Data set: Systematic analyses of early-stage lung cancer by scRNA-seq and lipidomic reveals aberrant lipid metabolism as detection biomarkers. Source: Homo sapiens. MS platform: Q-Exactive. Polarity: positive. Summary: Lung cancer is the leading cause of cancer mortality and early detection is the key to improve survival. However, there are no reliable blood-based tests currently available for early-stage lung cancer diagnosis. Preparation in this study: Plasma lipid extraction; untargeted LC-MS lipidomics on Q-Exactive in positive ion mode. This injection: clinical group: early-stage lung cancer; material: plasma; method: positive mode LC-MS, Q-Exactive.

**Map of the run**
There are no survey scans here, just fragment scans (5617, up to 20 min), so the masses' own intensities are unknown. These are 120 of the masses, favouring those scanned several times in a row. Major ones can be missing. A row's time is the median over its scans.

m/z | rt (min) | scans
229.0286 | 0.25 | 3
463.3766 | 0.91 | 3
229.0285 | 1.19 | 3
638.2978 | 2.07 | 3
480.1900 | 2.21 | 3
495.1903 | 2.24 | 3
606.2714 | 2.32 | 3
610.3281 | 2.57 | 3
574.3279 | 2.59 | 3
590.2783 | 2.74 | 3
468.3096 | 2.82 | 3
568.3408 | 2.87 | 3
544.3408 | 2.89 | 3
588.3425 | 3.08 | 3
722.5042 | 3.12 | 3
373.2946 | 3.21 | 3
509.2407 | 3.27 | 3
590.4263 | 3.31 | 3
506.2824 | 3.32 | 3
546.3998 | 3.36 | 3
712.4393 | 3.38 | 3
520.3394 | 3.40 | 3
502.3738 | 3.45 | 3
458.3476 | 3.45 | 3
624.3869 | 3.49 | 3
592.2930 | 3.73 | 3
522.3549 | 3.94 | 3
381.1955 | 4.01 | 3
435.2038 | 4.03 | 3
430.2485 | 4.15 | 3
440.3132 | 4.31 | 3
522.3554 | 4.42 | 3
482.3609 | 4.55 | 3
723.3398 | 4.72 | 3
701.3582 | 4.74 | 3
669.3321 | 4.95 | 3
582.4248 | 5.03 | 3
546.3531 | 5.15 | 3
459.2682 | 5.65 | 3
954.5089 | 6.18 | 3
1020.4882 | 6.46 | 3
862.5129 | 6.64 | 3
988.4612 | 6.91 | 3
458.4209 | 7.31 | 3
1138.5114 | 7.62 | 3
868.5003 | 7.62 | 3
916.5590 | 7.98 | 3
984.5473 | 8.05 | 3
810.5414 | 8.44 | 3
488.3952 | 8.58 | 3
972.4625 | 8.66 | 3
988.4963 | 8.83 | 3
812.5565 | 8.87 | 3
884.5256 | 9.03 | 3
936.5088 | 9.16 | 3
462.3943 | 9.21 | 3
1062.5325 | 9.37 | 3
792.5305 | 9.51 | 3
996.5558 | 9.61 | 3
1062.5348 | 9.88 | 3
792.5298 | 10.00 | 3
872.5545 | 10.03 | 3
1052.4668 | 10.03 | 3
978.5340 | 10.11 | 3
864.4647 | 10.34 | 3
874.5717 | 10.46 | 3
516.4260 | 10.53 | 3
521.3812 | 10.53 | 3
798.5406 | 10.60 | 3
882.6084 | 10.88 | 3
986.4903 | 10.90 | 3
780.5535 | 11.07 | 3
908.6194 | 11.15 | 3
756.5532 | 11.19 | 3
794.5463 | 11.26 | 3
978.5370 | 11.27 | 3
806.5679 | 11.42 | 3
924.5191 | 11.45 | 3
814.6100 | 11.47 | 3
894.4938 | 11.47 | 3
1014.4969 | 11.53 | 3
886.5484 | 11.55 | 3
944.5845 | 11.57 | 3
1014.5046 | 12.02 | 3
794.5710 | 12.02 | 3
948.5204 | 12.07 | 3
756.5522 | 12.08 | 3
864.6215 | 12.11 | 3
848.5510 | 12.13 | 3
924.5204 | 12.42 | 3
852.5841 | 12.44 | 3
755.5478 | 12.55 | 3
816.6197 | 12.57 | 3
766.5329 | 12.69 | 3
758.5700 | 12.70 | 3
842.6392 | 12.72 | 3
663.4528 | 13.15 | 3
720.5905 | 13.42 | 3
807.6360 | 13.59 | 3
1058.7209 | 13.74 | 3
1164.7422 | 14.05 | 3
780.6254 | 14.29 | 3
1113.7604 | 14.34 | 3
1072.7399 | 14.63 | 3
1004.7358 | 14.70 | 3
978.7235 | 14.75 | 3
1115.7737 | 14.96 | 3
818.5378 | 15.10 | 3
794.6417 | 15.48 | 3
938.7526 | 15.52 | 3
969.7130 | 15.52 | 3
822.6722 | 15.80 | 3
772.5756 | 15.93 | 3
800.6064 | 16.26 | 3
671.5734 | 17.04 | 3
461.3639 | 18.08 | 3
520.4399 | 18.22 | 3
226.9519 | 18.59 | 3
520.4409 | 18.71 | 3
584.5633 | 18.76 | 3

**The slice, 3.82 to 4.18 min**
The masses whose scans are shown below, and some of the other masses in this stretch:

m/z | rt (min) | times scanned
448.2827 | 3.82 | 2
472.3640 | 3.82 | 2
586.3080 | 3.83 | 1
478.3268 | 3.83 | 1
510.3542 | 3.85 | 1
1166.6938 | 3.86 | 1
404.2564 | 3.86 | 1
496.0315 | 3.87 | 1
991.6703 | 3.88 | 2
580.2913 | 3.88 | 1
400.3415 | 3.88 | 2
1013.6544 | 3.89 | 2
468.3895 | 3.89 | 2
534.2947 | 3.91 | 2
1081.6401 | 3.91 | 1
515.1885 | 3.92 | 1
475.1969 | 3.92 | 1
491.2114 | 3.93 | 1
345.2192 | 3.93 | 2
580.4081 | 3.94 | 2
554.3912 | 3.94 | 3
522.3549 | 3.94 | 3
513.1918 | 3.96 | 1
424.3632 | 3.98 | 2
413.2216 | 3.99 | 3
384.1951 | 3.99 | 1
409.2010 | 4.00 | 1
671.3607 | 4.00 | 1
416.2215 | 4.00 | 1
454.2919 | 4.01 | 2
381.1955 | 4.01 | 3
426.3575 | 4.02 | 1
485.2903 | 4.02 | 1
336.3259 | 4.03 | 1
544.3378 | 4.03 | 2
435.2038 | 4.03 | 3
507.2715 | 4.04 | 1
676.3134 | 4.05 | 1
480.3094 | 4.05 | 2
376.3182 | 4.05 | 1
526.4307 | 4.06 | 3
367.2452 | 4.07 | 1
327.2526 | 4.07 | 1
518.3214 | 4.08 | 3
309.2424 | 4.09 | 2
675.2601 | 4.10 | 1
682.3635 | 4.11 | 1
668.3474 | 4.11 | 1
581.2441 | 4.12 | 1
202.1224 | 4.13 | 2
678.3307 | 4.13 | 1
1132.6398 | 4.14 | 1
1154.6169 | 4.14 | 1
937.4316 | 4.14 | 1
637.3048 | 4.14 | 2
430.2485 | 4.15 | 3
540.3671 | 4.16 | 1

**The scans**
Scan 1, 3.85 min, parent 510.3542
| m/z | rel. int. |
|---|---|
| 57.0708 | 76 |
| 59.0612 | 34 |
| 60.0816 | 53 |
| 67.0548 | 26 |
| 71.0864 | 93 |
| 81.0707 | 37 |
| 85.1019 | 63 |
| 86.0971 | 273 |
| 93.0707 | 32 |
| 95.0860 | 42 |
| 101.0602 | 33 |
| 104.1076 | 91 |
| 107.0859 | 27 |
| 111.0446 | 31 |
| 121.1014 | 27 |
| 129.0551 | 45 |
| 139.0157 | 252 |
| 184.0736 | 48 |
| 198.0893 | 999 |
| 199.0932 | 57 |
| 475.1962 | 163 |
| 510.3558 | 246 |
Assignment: Tentative composition C25H53NO7P+.
Fragment ions: m/z 57.0708 C4H9+ | m/z 60.0816 C3H10N+ | m/z 71.0864 C5H11+ | m/z 85.1019 C6H13+ | m/z 86.0971 C5H12N+ | m/z 95.0860 C7H11+ | m/z 104.1076 C5H14NO+ | m/z 129.0551 C6H9O3+ | m/z 139.0157 C3H8O4P+ | m/z 198.0893 C6H17NO4P+ | m/z 510.3558 C25H53NO7P+ precursor
Structure candidates for C25H53NO7P [M]+, most likely first: CCCCCCCCCCCCCCCC(=O)OCC(O)COP(=O)(OC)OCC[N+](C)(C)C, p=0.33 | not listed, p=0.67

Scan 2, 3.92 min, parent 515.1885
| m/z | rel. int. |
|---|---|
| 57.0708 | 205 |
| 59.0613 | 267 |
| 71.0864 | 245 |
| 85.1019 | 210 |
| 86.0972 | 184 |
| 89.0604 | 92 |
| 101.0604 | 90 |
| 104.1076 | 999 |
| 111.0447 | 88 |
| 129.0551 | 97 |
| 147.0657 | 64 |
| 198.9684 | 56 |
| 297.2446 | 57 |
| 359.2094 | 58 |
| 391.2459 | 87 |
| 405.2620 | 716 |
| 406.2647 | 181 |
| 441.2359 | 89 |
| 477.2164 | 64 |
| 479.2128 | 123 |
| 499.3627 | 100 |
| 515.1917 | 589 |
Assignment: Losses from the precursor: HCl to 479.2128. Small ions: 104.1076 C5H14NO+, 89.0604 C4H9O2+, 86.0972 C5H12N+, 85.1019 C6H13+, 71.0864 C5H11+, 59.0613 C2H7N2+, 57.0708 C4H9+. Often a marker: 104.1076 (choline); isomers are possible.

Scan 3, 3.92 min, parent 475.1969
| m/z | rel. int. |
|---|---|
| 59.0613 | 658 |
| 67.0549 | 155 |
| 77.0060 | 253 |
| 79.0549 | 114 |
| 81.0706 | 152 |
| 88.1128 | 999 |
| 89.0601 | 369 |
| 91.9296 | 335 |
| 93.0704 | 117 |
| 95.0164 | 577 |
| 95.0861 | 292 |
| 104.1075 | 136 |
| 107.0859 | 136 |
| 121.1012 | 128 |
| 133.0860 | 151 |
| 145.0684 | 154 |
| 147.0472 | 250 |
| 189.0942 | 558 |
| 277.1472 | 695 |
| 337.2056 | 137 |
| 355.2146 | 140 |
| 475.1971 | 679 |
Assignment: Small ions: 121.1012 C9H13+, 107.0859 C8H11+, 104.1075 C5H14NO+, 95.0861 C7H11+, 93.0704 C7H9+, 89.0601 C4H9O2+, 88.1128 C5H14N+, 81.0706 C6H9+, 79.0549 C6H7+, 67.0549 C5H7+, 59.0613 C2H7N2+. Often a marker: 89.0601 (polyethylene glycol unit); isomers are possible.

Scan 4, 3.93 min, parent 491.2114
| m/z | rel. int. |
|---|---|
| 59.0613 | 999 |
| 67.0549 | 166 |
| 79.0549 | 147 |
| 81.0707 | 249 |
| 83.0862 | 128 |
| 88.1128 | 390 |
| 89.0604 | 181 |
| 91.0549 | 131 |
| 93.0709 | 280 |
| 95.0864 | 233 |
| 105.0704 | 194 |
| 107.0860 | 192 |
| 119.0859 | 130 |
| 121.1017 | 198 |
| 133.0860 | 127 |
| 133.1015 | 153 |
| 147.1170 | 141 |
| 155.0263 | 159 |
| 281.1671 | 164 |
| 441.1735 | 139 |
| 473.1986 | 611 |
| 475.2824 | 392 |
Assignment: Small ions: 147.1170 C11H15+, 133.1015 C10H13+, 121.1017 C9H13+, 119.0859 C9H11+, 107.0860 C8H11+, 105.0704 C8H9+, 95.0864 C7H11+, 93.0709 C7H9+, 91.0549 C7H7+, 89.0604 C4H9O2+, 88.1128 C5H14N+, 83.0862 C6H11+, 81.0707 C6H9+, 79.0549 C6H7+, 67.0549 C5H7+, 59.0613 C2H7N2+. Often a marker: 89.0604 (polyethylene glycol unit); isomers are possible.

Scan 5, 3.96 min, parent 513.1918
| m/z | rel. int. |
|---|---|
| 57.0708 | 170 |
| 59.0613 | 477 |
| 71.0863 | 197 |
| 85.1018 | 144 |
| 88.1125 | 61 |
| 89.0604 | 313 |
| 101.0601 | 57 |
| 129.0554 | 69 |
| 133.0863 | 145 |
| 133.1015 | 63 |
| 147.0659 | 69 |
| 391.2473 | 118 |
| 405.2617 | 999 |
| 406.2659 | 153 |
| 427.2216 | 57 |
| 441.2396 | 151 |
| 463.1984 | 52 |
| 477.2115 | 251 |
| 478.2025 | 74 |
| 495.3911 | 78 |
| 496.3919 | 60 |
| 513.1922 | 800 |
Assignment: Small ions: 133.1015 C10H13+, 89.0604 C4H9O2+, 88.1125 C5H14N+, 85.1018 C6H13+, 71.0863 C5H11+, 59.0613 C2H7N2+, 57.0708 C4H9+. Often a marker: 89.0604 (polyethylene glycol unit); isomers are possible.

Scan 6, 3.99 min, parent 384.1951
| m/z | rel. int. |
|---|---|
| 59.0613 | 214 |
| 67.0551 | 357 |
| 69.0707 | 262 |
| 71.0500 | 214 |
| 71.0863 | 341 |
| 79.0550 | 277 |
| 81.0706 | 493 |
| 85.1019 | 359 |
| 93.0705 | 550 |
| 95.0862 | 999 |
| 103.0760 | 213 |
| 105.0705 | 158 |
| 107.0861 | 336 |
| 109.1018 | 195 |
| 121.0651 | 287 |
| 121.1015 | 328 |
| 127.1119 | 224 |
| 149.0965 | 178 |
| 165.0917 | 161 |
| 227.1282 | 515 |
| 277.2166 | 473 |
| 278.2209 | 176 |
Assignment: Small ions: 121.1015 C9H13+, 109.1018 C8H13+, 107.0861 C8H11+, 105.0705 C8H9+, 95.0862 C7H11+, 93.0705 C7H9+, 85.1019 C6H13+, 81.0706 C6H9+, 79.0550 C6H7+, 71.0863 C5H11+, 71.0500 C4H7O+, 69.0707 C5H9+, 67.0551 C5H7+, 59.0613 C2H7N2+. Candidate ion formulas, none certain: C18H30N3O4S+, score 0.17.

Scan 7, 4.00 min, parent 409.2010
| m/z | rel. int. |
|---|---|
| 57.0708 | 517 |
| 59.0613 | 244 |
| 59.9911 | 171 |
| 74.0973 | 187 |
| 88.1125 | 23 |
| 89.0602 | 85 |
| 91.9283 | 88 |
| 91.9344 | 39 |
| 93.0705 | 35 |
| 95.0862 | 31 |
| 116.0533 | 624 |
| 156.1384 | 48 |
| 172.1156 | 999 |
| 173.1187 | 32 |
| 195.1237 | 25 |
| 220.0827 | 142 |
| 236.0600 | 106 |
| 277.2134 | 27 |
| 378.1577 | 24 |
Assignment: Ion C18H37N2O2S3+, likely [M+H]+ of C18H36N2O2S3; structure open.
Fragment ions: m/z 57.0708 C4H9+ | m/z 59.0613 C2H7N2+ | m/z 59.9911 CH2NS+ | m/z 74.0973 C4H12N+ | m/z 116.0533 C5H10NS+ | m/z 156.1384 C9H18NO+ | m/z 172.1156 C9H18NS+ | m/z 220.0827 C9H18NOS2+ | m/z 236.0600 C9H18NS3+
Structure candidates for C18H36N2O2S3 [M+H]+, most likely first: CCCCN(CCCC)C(=S)OSOC(=S)N(CCCC)CCCC (in silico), p=0.15 | CCCCN(CCCC)C(=S)S(=O)(=O)C(=S)N(CCCC)CCCC (in silico), p=0.03 | not listed, p=0.82

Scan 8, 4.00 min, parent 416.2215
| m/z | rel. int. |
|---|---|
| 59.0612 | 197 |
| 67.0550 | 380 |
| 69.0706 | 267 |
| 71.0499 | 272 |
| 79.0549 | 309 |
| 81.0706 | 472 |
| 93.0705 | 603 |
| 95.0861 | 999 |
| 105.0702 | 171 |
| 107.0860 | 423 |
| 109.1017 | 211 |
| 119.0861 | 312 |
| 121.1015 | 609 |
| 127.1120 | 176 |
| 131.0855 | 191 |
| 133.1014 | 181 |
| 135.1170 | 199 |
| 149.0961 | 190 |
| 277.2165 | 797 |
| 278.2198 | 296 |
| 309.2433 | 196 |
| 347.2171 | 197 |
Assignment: Small ions: 135.1170 C10H15+, 133.1014 C10H13+, 131.0855 C10H11+, 121.1015 C9H13+, 119.0861 C9H11+, 109.1017 C8H13+, 107.0860 C8H11+, 105.0702 C8H9+, 95.0861 C7H11+, 93.0705 C7H9+, 81.0706 C6H9+, 79.0549 C6H7+, 71.0499 C4H7O+, 69.0706 C5H9+, 67.0550 C5H7+, 59.0612 C2H7N2+. Candidate ion formulas, none certain: C19H34N3O5S+, score 0.15.

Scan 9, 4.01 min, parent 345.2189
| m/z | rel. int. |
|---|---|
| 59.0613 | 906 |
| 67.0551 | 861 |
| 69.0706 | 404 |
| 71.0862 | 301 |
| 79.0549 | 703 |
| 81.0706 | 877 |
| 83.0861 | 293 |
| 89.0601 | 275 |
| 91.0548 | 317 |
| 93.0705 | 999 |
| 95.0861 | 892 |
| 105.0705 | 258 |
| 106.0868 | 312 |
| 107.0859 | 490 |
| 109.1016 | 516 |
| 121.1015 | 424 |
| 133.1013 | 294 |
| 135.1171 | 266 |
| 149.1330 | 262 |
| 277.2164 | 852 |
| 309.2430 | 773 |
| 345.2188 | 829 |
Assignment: Losses from the precursor: HCl to 309.2430. Small ions: 149.1330 C11H17+, 135.1171 C10H15+, 133.1013 C10H13+, 121.1015 C9H13+, 109.1016 C8H13+, 107.0859 C8H11+, 106.0868 C4H12NO2+, 105.0705 C8H9+, 95.0861 C7H11+, 93.0705 C7H9+, 91.0548 C7H7+, 89.0601 C4H9O2+, 83.0861 C6H11+, 81.0706 C6H9+, 79.0549 C6H7+, 71.0862 C5H11+, 69.0706 C5H9+, 67.0551 C5H7+, 59.0613 C2H7N2+. Often a marker: 91.0548 (benzyl or tropylium), 89.0601 (polyethylene glycol unit); isomers are possible.

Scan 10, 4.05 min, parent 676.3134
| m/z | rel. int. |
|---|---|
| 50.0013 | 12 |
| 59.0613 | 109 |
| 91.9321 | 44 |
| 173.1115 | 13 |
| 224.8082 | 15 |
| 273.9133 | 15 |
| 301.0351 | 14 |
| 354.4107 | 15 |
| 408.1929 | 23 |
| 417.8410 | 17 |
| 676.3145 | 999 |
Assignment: Tentative composition C33H53NNaO8P2+. Another ion of the same compound would help confirm this.

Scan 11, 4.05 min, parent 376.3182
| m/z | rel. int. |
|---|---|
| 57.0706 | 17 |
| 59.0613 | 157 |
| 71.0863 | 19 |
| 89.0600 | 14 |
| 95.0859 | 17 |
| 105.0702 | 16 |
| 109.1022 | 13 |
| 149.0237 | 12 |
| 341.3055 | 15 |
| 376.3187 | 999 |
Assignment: Small ions: 109.1022 C8H13+, 105.0702 C8H9+, 95.0859 C7H11+, 89.0600 C4H9O2+, 71.0863 C5H11+, 59.0613 C2H7N2+, 57.0706 C4H9+. Candidate ion formulas, none certain: C19H42N3O4+, score 0.11.

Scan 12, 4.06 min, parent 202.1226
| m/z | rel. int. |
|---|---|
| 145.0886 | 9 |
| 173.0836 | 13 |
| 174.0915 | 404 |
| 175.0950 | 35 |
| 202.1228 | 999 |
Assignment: Tentatively 6-ethoxy-2,4-dimethylquinoline, CCOc1ccc2nc(C)cc(C)c2c1 (C13H15NO, [M+H]+). Likely class: Quinolines and derivatives.
Fragment ions: m/z 174.0915 C11H12NO+ loss of C2H4 | m/z 202.1228 C13H16NO+ precursor
Structure candidates for C13H15NO [M+H]+, most likely first: 6-ethoxy-2,4-dimethylquinoline, CCOc1ccc2nc(C)cc(C)c2c1, p=0.67 | not listed, p=0.33

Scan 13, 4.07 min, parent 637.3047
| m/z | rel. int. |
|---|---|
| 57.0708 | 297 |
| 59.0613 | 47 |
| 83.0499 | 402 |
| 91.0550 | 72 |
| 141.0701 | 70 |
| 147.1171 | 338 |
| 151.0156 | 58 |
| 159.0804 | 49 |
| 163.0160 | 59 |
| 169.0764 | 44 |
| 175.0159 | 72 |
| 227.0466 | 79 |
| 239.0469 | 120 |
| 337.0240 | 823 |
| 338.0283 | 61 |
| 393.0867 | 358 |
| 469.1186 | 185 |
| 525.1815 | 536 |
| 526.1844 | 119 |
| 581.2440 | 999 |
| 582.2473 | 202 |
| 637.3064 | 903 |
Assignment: Tentative composition C33H51O8P2+.
Fragment ions: m/z 57.0708 C4H9+ | m/z 83.0499 C5H7O+ | m/z 91.0550 C7H7+ | m/z 141.0701 C11H9+ | m/z 147.1171 C11H15+ | m/z 151.0156 C4H8O4P+ | m/z 159.0804 C11H11O+ | m/z 163.0160 C5H8O4P+ | m/z 175.0159 C6H8O4P+ | m/z 227.0466 C10H12O4P+ | m/z 393.0867 C15H23O8P2+ | m/z 469.1186 C21H27O8P2+ | m/z 525.1815 C25H35O8P2+ | m/z 581.2440 C29H43O8P2+ loss of C4H8 | m/z 637.3064 C33H51O8P2+ precursor

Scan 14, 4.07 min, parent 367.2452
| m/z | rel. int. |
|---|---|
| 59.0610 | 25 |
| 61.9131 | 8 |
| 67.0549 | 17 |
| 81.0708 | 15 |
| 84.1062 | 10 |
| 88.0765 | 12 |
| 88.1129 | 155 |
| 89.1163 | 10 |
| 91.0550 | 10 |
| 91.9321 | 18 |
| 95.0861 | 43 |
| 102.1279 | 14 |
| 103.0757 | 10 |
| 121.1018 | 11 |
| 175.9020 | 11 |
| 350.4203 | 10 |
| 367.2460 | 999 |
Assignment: Small ions: 121.1018 C9H13+, 102.1279 C6H16N+, 95.0861 C7H11+, 91.0550 C7H7+, 88.1129 C5H14N+, 88.0765 C4H10NO+, 81.0708 C6H9+, 67.0549 C5H7+, 59.0610 C2H7N2+. Candidate ion formulas, none certain: C17H31N6O3+, score 0.12.

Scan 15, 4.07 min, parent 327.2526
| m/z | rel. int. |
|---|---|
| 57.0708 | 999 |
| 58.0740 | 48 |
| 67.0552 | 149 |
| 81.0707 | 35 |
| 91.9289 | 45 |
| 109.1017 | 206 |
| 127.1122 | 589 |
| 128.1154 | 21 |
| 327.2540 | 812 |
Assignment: Tentative composition C19H35O4+.
Fragment ions: m/z 57.0708 C4H9+ | m/z 67.0552 C5H7+ | m/z 109.1017 C8H13+ | m/z 127.1122 C8H15O+ | m/z 327.2540 C19H35O4+ precursor

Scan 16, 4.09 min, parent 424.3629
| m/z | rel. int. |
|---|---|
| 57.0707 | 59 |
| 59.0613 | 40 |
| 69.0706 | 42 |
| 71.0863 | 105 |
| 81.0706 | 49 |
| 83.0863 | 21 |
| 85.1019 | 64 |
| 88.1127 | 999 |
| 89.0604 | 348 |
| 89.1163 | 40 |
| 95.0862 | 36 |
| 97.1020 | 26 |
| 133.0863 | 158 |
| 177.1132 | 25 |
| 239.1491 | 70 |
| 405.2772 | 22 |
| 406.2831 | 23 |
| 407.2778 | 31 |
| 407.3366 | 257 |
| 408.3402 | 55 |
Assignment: Tentative composition C22H50NO6+. Likely class: Organooxygen compounds.
Fragment ions: m/z 57.0707 C4H9+ | m/z 69.0706 C5H9+ | m/z 71.0863 C5H11+ | m/z 81.0706 C6H9+ | m/z 85.1019 C6H13+ | m/z 239.1491 C10H23O6+ | m/z 407.3366 C22H47O6+ loss of NH3

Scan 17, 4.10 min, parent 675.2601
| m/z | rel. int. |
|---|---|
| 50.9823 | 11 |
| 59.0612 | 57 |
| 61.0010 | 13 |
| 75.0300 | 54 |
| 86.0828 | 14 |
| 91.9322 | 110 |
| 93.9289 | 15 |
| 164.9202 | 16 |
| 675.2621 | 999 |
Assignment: Tentative composition C33H50KO8P2+. Another ion of the same compound would help confirm this.

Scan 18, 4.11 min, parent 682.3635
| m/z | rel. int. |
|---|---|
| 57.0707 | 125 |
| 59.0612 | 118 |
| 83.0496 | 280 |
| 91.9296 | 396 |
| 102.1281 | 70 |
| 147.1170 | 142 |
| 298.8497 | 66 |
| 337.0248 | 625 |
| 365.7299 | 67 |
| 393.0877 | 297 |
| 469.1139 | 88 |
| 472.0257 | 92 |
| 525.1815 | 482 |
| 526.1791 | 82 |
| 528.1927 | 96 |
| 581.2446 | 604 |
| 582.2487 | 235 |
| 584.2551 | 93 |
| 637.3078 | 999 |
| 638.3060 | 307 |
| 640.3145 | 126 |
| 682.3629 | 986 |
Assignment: Losses from the precursor: C2H7N to 637.3078. Small ions: 147.1170 C11H15+, 102.1281 C6H16N+, 59.0612 C2H7N2+, 57.0707 C4H9+.

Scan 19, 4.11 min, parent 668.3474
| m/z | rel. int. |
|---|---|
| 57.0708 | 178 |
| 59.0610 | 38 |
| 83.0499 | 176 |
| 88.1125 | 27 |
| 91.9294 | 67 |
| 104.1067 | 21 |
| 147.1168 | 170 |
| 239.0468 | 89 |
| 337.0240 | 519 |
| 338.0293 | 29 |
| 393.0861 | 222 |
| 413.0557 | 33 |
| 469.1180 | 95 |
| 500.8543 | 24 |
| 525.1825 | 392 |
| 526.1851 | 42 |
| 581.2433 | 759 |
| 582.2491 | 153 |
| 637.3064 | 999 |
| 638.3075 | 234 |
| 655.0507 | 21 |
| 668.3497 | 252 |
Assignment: Losses from the precursor: CH5N to 637.3064. Small ions: 83.0499 C5H7O+, 57.0708 C4H9+.

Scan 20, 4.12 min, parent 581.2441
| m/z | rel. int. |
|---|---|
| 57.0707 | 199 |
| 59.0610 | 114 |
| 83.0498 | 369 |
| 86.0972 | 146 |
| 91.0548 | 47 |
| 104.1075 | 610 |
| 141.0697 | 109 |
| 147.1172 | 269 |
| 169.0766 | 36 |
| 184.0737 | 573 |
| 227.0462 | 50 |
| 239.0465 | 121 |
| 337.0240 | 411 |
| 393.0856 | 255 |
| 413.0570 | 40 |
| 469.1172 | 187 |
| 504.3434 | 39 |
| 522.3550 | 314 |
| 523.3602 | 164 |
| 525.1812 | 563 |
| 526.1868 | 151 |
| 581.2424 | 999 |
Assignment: Losses from the precursor: C4H8 to 525.1812. Small ions: 147.1172 C11H15+, 104.1075 C5H14NO+, 91.0548 C7H7+, 86.0972 C5H12N+, 59.0610 C2H7N2+, 57.0707 C4H9+. Often a marker: 104.1075 (choline); isomers are possible.

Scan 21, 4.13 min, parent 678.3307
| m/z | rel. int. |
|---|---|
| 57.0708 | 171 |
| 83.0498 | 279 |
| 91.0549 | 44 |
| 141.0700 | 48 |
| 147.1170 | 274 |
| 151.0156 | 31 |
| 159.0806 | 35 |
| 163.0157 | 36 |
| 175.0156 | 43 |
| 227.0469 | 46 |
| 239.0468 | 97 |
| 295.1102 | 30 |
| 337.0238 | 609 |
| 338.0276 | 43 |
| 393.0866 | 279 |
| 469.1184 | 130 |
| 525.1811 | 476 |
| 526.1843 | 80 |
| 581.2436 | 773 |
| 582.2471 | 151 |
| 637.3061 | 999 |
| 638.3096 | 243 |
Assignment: Small ions: 147.1170 C11H15+, 57.0708 C4H9+.

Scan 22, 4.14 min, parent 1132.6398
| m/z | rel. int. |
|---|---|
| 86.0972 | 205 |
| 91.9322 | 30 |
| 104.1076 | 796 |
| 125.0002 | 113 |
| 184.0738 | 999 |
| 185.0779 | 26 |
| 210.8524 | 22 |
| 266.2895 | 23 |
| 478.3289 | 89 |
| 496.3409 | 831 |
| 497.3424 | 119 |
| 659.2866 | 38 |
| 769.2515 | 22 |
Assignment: Small ions: 104.1076 C5H14NO+, 86.0972 C5H12N+. Often a marker: 104.1076 (choline); isomers are possible.

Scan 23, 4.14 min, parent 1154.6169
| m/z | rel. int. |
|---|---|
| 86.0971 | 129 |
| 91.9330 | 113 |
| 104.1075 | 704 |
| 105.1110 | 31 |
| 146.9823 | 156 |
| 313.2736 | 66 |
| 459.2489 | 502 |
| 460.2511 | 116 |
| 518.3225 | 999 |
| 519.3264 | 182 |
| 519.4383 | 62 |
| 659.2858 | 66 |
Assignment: Small ions: 104.1075 C5H14NO+, 86.0971 C5H12N+. Often a marker: 104.1075 (choline); isomers are possible.

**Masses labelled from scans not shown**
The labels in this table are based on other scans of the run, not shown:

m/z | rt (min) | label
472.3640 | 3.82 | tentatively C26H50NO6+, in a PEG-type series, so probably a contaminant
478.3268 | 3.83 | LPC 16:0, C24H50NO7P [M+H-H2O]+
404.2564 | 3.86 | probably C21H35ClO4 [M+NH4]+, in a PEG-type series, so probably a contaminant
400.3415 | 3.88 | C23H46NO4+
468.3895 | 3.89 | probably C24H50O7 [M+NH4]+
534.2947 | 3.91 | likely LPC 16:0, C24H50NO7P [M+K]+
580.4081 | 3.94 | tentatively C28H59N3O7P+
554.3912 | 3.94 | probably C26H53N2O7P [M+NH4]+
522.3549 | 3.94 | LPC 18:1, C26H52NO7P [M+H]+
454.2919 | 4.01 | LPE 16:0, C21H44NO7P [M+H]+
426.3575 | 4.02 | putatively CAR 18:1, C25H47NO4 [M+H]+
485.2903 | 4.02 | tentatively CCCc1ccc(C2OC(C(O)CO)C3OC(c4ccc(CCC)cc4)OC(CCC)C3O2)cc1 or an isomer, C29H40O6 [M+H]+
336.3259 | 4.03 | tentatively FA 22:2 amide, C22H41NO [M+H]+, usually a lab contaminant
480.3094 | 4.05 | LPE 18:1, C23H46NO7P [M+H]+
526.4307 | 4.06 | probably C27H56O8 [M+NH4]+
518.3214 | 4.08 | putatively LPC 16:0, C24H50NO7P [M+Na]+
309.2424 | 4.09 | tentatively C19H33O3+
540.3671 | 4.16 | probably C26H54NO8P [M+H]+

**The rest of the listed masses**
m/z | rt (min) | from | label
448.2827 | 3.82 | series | probably an ethoxylated polymer, in a series 44.026 Da apart in neutral mass
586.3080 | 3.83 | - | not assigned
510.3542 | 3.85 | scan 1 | tentatively C25H53NO7P+
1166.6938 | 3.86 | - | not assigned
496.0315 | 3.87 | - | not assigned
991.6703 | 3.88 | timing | probably [2M+H]+ of the molecule that gives 534.2947 (likely LPC 16:0)
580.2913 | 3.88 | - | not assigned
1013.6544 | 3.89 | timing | probably [2M+Na]+ of the molecule that gives 534.2947 (likely LPC 16:0)
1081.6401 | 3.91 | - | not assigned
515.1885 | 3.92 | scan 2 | not assigned
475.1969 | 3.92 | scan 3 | not assigned
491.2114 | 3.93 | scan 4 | not assigned
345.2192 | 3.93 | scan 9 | not assigned
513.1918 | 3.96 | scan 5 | not assigned
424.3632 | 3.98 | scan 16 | tentatively C22H50NO6+
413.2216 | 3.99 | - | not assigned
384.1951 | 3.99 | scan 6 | not assigned
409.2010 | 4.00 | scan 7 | probably C18H36N2O2S3 [M+H]+
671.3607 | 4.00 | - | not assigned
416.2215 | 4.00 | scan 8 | not assigned
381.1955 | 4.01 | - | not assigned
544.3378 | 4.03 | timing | probably [M+Na]+ of the molecule that gives 522.3549 (LPC 18:1)
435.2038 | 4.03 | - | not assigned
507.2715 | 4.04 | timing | probably [M+Na]+ of the molecule that gives 485.2903 (C29H40O6)
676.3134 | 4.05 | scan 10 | tentatively C33H53NNaO8P2+
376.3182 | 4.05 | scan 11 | not assigned
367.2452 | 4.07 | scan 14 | not assigned
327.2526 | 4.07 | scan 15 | tentatively C19H35O4+
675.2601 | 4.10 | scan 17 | tentatively C33H50KO8P2+
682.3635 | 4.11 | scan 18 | not assigned
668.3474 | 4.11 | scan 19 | not assigned
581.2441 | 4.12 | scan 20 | not assigned
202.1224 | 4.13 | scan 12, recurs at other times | tentatively 6-ethoxy-2,4-dimethylquinoline, C13H15NO [M+H]+ (perhaps background, or a peak's tail)
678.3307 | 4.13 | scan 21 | not assigned
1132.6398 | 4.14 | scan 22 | not assigned
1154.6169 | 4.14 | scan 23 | not assigned
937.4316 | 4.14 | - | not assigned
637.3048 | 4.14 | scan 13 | tentatively C33H51O8P2+
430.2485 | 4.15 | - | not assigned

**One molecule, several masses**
- At 3.91 min, 3 masses probably come from one molecule, likely LPC 16:0 (C24H50NO7P): 534.2947 [M+K]+, 991.6703 [2M+H]+ and 1013.6544 [2M+Na]+.
- At 3.94 min, 2 masses probably come from one molecule, LPC 18:1 (C26H52NO7P): 522.3549 [M+H]+ and 544.3378 [M+Na]+.
- At 4.02 min, 2 masses probably come from one molecule, tentatively CCCc1ccc(C2OC(C(O)CO)C3OC(c4ccc(CCC)cc4)OC(CCC)C3O2)cc1 or an isomer (C29H40O6): 485.2903 [M+H]+ and 507.2715 [M+Na]+.